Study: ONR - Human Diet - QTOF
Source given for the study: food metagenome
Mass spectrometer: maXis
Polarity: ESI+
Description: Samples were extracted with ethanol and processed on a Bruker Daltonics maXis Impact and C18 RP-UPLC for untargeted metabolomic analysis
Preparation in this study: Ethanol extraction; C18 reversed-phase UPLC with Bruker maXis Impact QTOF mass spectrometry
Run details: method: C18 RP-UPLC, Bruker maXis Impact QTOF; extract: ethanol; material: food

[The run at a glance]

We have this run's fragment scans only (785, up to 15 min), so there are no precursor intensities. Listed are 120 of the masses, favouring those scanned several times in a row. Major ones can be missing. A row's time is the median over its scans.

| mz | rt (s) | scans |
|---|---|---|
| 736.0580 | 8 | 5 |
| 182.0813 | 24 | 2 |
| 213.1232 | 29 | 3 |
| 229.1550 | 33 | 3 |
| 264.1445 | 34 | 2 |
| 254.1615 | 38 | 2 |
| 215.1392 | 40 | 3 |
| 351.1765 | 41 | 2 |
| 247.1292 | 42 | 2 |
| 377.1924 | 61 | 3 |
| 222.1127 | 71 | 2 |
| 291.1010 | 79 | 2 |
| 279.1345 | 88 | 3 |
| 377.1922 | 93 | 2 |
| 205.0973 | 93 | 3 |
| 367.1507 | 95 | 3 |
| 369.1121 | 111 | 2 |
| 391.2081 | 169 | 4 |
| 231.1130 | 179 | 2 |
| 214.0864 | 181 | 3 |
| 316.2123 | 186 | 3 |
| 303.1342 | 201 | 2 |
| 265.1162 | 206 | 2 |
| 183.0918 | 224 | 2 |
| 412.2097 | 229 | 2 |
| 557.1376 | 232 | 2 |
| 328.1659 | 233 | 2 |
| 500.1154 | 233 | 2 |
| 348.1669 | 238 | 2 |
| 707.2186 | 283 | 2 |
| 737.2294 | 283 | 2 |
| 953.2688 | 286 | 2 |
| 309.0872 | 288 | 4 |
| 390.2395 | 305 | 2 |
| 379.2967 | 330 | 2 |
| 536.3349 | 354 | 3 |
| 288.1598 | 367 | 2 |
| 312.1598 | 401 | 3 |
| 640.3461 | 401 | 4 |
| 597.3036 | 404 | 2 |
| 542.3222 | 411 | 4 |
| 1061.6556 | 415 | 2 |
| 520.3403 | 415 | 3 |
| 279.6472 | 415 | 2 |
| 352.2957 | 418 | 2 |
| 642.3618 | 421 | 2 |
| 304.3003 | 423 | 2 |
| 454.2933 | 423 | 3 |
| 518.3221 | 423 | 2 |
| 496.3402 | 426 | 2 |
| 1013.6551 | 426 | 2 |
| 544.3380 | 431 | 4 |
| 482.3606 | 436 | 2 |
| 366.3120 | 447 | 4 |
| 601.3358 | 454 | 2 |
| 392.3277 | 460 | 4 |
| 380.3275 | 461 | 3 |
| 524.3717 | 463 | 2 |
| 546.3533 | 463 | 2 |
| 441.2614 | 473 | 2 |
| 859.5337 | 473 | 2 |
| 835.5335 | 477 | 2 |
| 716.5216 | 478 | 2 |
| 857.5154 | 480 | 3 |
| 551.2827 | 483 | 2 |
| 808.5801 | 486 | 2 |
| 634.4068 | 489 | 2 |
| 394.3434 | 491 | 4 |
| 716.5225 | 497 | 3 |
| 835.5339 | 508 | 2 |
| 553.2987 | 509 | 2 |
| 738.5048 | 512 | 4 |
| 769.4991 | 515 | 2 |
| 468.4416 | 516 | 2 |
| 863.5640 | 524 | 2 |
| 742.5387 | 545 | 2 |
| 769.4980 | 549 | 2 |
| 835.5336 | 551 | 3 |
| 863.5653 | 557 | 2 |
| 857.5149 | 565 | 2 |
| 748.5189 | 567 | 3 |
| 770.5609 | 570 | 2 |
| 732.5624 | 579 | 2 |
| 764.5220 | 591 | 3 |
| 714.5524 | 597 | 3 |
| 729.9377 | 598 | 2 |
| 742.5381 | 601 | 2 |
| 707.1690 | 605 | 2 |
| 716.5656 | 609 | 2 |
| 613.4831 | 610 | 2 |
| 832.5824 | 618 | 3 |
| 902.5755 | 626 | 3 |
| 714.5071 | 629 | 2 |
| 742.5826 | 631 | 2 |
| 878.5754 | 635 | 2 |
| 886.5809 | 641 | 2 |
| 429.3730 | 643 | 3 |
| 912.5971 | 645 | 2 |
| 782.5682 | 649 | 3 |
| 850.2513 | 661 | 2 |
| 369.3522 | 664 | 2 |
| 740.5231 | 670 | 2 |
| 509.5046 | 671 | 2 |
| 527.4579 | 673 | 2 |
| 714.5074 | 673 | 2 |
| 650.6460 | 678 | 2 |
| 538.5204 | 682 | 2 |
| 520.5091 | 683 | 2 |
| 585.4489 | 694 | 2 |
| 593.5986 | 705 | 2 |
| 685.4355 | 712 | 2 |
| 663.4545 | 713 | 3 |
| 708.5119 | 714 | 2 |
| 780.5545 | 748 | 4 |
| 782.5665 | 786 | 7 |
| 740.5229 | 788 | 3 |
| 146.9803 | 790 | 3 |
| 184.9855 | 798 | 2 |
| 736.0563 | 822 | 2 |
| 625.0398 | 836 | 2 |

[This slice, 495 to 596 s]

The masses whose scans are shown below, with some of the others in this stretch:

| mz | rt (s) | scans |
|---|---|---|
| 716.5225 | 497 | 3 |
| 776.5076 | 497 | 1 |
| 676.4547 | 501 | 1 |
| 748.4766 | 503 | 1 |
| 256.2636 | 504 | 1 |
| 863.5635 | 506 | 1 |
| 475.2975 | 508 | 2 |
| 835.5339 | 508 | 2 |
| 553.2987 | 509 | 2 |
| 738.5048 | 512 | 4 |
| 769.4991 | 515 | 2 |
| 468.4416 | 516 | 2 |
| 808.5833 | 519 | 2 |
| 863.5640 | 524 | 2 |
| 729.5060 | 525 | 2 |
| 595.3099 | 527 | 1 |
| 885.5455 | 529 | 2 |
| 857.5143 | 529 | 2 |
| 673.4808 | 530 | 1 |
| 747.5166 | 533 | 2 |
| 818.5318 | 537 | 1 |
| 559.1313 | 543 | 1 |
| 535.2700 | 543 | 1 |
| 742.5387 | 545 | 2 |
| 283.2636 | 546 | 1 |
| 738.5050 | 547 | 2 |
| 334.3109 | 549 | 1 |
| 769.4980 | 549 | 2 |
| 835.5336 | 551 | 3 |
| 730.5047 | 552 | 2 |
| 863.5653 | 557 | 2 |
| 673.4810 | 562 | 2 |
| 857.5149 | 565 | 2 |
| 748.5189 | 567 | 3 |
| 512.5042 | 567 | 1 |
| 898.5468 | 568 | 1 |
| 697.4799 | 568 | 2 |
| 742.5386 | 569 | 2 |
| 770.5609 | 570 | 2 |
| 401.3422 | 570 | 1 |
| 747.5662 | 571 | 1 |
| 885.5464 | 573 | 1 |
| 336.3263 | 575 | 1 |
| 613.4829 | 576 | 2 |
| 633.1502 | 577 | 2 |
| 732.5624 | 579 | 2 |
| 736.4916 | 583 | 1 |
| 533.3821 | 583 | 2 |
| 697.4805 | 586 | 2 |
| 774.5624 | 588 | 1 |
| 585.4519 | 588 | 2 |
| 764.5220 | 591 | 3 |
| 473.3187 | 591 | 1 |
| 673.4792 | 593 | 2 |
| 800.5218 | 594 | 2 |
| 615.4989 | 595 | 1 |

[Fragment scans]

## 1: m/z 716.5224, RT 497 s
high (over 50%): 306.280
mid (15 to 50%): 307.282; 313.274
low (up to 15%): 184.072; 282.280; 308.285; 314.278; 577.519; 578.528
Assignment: Tentatively LNAPE 16:0/N-18:2, CCCCCC=CCC=CCCCCCCCC(=O)NCCOP(=O)(O)OCC(O)COC(=O)CCCCCCCCCCCCCCC or a related isomer (C39H74NO8P, [M+H]+). Likely class: Glycerophospholipids.
Peaks: 577.519 = C37H69O4+ (C2H6NO4P lost); 313.274 = C19H37O3+; 306.280 = C20H36NO+; 282.280 = C18H36NO+

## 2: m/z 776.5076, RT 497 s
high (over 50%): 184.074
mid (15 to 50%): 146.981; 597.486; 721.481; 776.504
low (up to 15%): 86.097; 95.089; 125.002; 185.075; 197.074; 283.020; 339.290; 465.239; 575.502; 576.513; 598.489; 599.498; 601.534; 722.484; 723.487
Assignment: Likely the lipid PS 34:2;O (C40H74NO11P, [M+H]+).
Peaks: 776.504 = precursor; 597.486 = C32H70O7P+ (C8H5NO4 lost); 575.502 = C37H67O4+; 184.074 = C5H15NO4P+

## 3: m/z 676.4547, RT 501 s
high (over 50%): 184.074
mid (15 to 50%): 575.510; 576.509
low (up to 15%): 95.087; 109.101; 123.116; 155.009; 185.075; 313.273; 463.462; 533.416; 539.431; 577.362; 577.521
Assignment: Best ion formula, uncertain: C35H67NO9P+. Another ion of the same compound would help confirm this.
Peaks: 539.431 = C32H59O6+ (C3H8NO3P lost); 184.074 = C5H15NO4P+; 123.116 = C9H15+; 109.101 = C8H13+

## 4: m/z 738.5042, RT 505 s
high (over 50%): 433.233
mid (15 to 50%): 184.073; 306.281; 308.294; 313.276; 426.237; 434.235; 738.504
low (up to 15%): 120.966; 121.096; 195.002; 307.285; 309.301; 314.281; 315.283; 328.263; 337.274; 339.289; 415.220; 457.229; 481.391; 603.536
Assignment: [M+Na]+ of C39H74NO8P; probably LNAPE 16:0/N-18:2, CCCCCC=CCC=CCCCCCCCC(=O)NCCOP(=O)(O)OCC(O)COC(=O)CCCCCCCCCCCCCCC or a near isomer. Likely class: Glycerophospholipids.
Peaks: 738.504 = precursor; 433.233 = C19H39NaO7P+; 339.289 = C21H39O3+; 337.274 = C21H37O3+; 328.263 = C22H34NO+; 313.276 = C22H35N+•

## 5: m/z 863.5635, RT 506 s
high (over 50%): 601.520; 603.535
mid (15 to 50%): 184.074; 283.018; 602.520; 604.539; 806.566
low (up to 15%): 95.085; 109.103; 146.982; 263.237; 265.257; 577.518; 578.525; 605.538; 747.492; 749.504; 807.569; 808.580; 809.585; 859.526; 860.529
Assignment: Likely formula C45H83O13P ([M+H]+, ion C45H84O13P+).
Peaks: 603.535 = C39H71O4+; 601.520 = C39H69O4+; 263.237 = C18H31O+; 95.085 = C7H11+

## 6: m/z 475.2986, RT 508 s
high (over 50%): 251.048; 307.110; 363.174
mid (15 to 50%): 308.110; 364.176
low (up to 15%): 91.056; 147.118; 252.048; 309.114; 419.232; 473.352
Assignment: Likely formula C28H43O4P ([M+H]+, ion C28H44O4P+). Likely class: Organic phosphoric acids and derivatives.
Peaks: 307.110 = C16H20O4P+ (C12H24 lost); 251.048 = C12H12O4P+; 147.118 = C11H15+

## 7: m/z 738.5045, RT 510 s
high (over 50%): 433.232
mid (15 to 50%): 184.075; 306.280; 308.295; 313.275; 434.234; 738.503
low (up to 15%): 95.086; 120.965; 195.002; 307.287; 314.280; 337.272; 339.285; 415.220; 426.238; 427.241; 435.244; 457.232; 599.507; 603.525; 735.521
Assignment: [M+Na]+ of C39H74NO8P; probably LNAPE 16:0/N-18:2, CCCCCC=CCC=CCCCCCCCC(=O)NCCOP(=O)(O)OCC(O)COC(=O)CCCCCCCCCCCCCCC or a near isomer. Likely class: Glycerophospholipids.
Peaks: 738.503 = precursor; 457.232 = C21H39NaO7P+; 433.232 = C19H39NaO7P+; 426.238 = C20H38NNaO5P+; 337.272 = C19H38NaO3+; 313.275 = C19H37O3+; 308.295 = C20H38NO+; 306.280 = C20H36NO+

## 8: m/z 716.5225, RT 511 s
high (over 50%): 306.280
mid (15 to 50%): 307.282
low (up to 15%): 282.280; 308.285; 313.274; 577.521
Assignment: Tentatively LNAPE 16:0/N-18:2, CCCCCC=CCC=CCCCCCCCC(=O)NCCOP(=O)(O)OCC(O)COC(=O)CCCCCCCCCCCCCCC or a related isomer (C39H74NO8P, [M+H]+). Likely class: Glycerophospholipids.
Peaks: 313.274 = C19H37O3+; 306.280 = C20H36NO+; 282.280 = C18H36NO+

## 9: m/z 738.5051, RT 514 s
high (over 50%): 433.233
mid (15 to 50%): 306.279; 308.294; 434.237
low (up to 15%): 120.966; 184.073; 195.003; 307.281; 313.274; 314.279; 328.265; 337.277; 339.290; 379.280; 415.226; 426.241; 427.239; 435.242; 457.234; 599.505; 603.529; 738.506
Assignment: [M+Na]+ of C39H74NO8P; probably LNAPE 16:0/N-18:2, CCCCCC=CCC=CCCCCCCCC(=O)NCCOP(=O)(O)OCC(O)COC(=O)CCCCCCCCCCCCCCC or a near isomer. Likely class: Glycerophospholipids.
Peaks: 738.506 = precursor; 457.234 = C21H39NaO7P+; 433.233 = C19H39NaO7P+; 426.241 = C22H37NO5P+; 339.290 = C21H39O3+; 313.274 = C19H37O3+; 306.279 = C20H36NO+; 195.003 = C3H9NaO6P+

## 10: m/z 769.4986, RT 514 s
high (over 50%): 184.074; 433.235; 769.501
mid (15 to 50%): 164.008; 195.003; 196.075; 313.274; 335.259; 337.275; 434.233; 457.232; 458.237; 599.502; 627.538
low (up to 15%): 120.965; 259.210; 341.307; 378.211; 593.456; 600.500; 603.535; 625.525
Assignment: No formula scored well. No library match.

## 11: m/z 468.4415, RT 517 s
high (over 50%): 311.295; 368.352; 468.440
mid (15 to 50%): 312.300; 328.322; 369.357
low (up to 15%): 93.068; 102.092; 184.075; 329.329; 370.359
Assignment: Tentatively CCCCCCCCCCCCCCCCCC(=O)OCCN1C(C)(C)CC(O)CC1(C)C or a related isomer (C29H57NO3, [M+H]+). Likely class: Fatty Acyls.
Peaks: 468.440 = precursor; 368.352 = C23H46NO2+ (C6H12O lost); 328.322 = C20H42NO2+ (C9H16O lost); 311.295 = C20H39O2+ (C9H19NO lost); 102.092 = C5H12NO+

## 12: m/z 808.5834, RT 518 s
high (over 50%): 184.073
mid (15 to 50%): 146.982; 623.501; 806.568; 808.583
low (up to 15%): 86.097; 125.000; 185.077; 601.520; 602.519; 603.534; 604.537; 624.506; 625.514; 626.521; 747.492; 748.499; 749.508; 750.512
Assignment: Likely the lipid PC 38:5 (C46H82NO8P, [M+H]+). A better scan would help confirm this.
Peaks: 808.583 = precursor; 623.501 = C34H72O7P+ (C12H11NO lost); 601.520 = C39H69O4+; 184.073 = C5H15NO4P+; 86.097 = C5H12N+

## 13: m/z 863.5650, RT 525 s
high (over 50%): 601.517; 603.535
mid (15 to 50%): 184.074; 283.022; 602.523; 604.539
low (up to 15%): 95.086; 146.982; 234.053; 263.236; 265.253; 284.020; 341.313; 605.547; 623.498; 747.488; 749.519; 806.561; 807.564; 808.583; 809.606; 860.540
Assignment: Composition C45H84O13P+; not identified further. Another ion of the same compound would help confirm this.

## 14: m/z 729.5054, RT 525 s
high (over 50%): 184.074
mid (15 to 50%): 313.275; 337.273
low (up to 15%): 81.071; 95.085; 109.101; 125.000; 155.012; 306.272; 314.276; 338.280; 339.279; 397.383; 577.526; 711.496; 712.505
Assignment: Neutral losses: H2O to 711.496. Fragments with one fitting formula: 109.101 C8H13+. No formula scored well. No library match.

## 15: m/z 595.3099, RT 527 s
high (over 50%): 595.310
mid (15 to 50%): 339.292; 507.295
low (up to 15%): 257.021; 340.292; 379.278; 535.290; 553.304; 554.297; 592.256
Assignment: Best ion formula, uncertain: C29H48NaO11+.

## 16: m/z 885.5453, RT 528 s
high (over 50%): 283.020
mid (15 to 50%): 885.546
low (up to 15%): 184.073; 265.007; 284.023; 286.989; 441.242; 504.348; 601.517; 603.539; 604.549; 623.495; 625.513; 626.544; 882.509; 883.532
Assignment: Likely formula C45H83O13P ([M+Na]+, ion C45H83NaO13P+). Likely class: Glycerophospholipids.
Peaks: 885.546 = precursor; 601.517 = C37H70NaO4+; 283.020 = C6H13NaO9P+

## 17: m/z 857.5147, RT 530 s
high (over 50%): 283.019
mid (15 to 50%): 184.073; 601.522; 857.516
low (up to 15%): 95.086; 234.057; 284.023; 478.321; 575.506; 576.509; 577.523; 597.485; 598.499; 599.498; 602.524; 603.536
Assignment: Likely formula C43H79O13P ([M+Na]+, ion C43H79NaO13P+). Likely class: Glycerophospholipids.
Peaks: 857.516 = precursor; 603.536 = C39H71O4+; 283.019 = C6H13NaO9P+

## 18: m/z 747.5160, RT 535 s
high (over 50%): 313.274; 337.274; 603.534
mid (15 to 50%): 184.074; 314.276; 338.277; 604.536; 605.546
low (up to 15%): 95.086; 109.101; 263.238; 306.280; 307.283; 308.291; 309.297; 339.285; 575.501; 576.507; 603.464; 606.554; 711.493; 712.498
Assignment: Likely formula C40H75O10P ([M+H]+, ion C40H76O10P+). Likely class: Glycerophospholipids.
Peaks: 603.534 = C39H71O4+ (CH5O6P lost); 603.464 = C37H63O6+; 337.274 = C21H37O3+; 313.274 = C19H37O3+; 263.238 = C18H31O+; 95.086 = C7H11+

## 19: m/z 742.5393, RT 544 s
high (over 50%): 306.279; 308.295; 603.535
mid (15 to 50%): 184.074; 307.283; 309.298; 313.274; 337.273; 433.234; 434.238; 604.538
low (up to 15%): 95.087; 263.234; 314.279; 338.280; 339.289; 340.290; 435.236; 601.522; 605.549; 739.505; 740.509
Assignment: Composition C41H77NO8P+; not identified further. Likely class: Glycerophospholipids.
Peaks: 603.535 = C39H71O4+ (C2H6NO4P lost); 339.289 = C21H39O3+; 313.274 = C19H37O3+; 308.295 = C20H38NO+; 306.279 = C20H36NO+; 184.074 = C5H15NO4P+

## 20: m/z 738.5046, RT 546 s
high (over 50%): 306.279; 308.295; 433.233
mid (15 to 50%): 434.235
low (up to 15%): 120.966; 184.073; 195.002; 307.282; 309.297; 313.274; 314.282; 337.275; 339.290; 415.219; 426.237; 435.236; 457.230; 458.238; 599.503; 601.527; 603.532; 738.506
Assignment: [M+Na]+ of C39H74NO8P; probably LNAPE 16:0/N-18:2, CCCCCC=CCC=CCCCCCCCC(=O)NCCOP(=O)(O)OCC(O)COC(=O)CCCCCCCCCCCCCCC or a near isomer. Likely class: Glycerophospholipids.
Peaks: 738.506 = precursor; 603.532 = C37H72NaO4+ (C2H2NO4P lost); 433.233 = C19H39NaO7P+; 339.290 = C21H39O3+; 337.275 = C21H37O3+; 313.274 = C19H37O3+; 308.295 = C20H38NO+; 306.279 = C20H36NO+

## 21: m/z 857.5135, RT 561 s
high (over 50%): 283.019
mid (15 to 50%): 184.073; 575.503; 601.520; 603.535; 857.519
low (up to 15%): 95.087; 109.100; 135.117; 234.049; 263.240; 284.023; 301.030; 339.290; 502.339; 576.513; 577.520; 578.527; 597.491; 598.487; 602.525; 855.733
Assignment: Likely formula C43H79O13P ([M+Na]+, ion C43H79NaO13P+). Likely class: Glycerophospholipids.
Peaks: 857.519 = precursor; 603.535 = C39H71O4+; 601.520 = C39H69O4+; 577.520 = C37H69O4+; 283.019 = C6H13NaO9P+

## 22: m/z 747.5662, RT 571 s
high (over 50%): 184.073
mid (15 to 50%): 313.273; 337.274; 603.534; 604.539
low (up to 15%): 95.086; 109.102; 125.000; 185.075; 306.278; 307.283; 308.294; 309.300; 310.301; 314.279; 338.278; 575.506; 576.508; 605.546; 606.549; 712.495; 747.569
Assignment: Best ion formula, uncertain: C40H80N2O8P+. Another ion of the same compound would help confirm this.
Peaks: 747.569 = precursor; 603.534 = C39H71O4+; 337.274 = C21H37O3+; 313.273 = C19H37O3+; 184.073 = C5H15NO4P+

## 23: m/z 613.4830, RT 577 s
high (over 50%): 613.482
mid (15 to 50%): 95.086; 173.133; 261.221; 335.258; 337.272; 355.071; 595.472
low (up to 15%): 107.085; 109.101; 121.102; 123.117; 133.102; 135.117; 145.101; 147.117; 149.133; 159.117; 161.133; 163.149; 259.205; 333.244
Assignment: Likely formula C39H64O5 ([M+H]+, ion C39H65O5+). Likely class: Glycerolipids.
Peaks: 613.482 = precursor; 595.472 = C39H63O4+ (H2O lost); 335.258 = C21H35O3+; 333.244 = C21H33O3+; 261.221 = C18H29O+; 259.205 = C18H27O+; 173.133 = C13H17+; 163.149 = C12H19+; 161.133 = C12H17+; 159.117 = C12H15+; 149.133 = C11H17+; 147.117 = C11H15+; 145.101 = C11H13+; 135.117 = C10H15+; 133.102 = C10H13+; 123.117 = C9H15+; 121.102 = C9H13+; 109.101 = C8H13+; 107.085 = C8H11+; 95.086 = C7H11+

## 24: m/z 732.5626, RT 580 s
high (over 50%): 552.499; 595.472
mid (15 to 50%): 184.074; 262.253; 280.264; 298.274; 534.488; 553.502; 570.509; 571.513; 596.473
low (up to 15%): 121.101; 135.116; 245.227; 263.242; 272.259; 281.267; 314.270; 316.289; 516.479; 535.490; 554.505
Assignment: Likely formula C40H77NO10 ([M+H]+, ion C40H78NO10+). Likely class: Sphingolipids.
Peaks: 570.509 = C34H68NO5+ (C6H10O5 lost); 552.499 = C34H66NO4+ (C6H12O6 lost); 534.488 = C34H64NO3+ (C6H14O7 lost); 314.270 = C18H36NO3+; 298.274 = C18H36NO2+; 280.264 = C18H34NO+; 272.259 = C16H34NO2+; 262.253 = C18H32N+; 245.227 = C18H29+; 135.116 = C10H15+; 121.101 = C9H13+

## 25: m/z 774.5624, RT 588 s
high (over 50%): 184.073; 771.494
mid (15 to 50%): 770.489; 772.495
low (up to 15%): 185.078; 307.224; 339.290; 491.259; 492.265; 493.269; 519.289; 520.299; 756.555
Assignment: Best ion formula, uncertain: C42H81NO9P+. A better scan would help confirm this. Much of the strong signal is not assigned to this ion.

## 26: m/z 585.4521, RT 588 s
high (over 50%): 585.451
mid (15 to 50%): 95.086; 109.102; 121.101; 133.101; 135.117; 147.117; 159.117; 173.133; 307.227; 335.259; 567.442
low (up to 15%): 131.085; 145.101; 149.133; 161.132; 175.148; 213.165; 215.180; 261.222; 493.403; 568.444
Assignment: Composition C37H61O5+; not identified further. Likely class: Glycerolipids.
Peaks: 585.451 = precursor; 567.442 = C37H59O4+ (H2O lost); 493.403 = C34H53O2+ (C3H8O3 lost); 335.259 = C21H35O3+; 307.227 = C19H31O3+; 261.222 = C18H29O+; 215.180 = C16H23+; 213.165 = C16H21+; 175.148 = C13H19+; 173.133 = C13H17+; 161.132 = C12H17+; 159.117 = C12H15+; 149.133 = C11H17+; 147.117 = C11H15+; 145.101 = C11H13+; 135.117 = C10H15+; 133.101 = C10H13+; 131.085 = C10H11+; 121.101 = C9H13+; 109.102 = C8H13+; 95.086 = C7H11+

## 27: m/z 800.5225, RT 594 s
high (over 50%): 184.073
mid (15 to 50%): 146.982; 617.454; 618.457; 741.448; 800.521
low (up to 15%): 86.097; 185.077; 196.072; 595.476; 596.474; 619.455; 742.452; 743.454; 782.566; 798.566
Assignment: Composition C44H76NNaO8P+; not identified further. Likely class: Glycerophospholipids.
Peaks: 800.521 = precursor; 741.448 = C41H67NaO8P+ (C3H9N lost); 146.982 = C2H5NaO4P+

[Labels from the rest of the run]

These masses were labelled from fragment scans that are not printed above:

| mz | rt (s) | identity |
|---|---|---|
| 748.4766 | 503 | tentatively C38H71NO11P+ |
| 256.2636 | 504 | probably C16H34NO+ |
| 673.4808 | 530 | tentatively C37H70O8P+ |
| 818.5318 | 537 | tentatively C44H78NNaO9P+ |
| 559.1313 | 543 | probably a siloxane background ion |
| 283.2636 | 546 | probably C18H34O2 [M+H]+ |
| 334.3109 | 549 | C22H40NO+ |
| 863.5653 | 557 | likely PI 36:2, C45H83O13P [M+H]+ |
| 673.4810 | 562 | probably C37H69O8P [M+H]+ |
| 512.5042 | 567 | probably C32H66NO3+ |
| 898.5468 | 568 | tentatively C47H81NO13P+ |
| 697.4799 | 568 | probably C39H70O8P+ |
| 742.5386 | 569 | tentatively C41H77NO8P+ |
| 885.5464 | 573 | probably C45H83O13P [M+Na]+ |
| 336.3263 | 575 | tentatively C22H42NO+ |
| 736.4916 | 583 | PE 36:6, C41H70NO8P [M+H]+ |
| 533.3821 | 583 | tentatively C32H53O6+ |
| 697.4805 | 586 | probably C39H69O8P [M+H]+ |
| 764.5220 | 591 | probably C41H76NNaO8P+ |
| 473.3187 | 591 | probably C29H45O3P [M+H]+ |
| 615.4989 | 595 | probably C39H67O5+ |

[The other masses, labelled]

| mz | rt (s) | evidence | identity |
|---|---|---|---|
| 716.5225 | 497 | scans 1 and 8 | tentatively LNAPE 16:0/N-18:2 or an isomer, C39H74NO8P [M+H]+ |
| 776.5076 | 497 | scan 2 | likely PS 34:2;O, C40H74NO11P [M+H]+ |
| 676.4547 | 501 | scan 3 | tentatively C35H67NO9P+ |
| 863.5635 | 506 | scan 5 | probably C45H83O13P [M+H]+ |
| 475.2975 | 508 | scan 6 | probably C28H43O4P [M+H]+ |
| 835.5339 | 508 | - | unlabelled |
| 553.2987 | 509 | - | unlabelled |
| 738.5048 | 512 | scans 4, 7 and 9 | likely LNAPE 16:0/N-18:2 or an isomer, C39H74NO8P [M+Na]+ |
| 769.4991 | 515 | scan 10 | unlabelled |
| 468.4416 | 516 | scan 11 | tentatively CCCCCCCCCCCCCCCCCC(=O)OCCN1C(C)(C)CC(O)CC1(C)C or an isomer, C29H57NO3 [M+H]+, usually a lab contaminant |
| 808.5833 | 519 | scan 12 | likely PC 38:5, C46H82NO8P [M+H]+ |
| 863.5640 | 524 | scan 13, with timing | probably [M+H]+ of the molecule that gives 885.5455 (C45H83O13P) |
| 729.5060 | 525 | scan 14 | unlabelled |
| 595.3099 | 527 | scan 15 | tentatively C29H48NaO11+ |
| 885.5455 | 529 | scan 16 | probably C45H83O13P [M+Na]+ |
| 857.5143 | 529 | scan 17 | probably C43H79O13P [M+Na]+ |
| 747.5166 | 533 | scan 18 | probably C40H75O10P [M+H]+ |
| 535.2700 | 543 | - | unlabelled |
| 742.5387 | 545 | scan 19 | C41H77NO8P+ |
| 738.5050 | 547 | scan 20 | likely LNAPE 16:0/N-18:2 or an isomer, C39H74NO8P [M+Na]+ |
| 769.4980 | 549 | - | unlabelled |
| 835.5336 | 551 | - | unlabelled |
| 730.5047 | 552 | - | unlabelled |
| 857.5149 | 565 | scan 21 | probably C43H79O13P [M+Na]+ |
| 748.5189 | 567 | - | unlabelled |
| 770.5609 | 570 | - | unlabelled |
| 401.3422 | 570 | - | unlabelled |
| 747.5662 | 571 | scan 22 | tentatively C40H80N2O8P+ |
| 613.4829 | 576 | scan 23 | probably C39H64O5 [M+H]+ |
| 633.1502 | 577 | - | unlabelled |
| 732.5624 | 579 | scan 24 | probably C40H77NO10 [M+H]+ |
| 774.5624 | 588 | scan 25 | tentatively C42H81NO9P+ (the spectrum may be mixed) |
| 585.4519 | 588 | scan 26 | C37H61O5+ |
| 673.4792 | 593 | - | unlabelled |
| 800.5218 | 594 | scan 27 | C44H76NNaO8P+ |

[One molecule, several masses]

- At 529 s, 2 masses probably come from one molecule, C45H83O13P: 885.5455 [M+Na]+ and 863.5640 [M+H]+.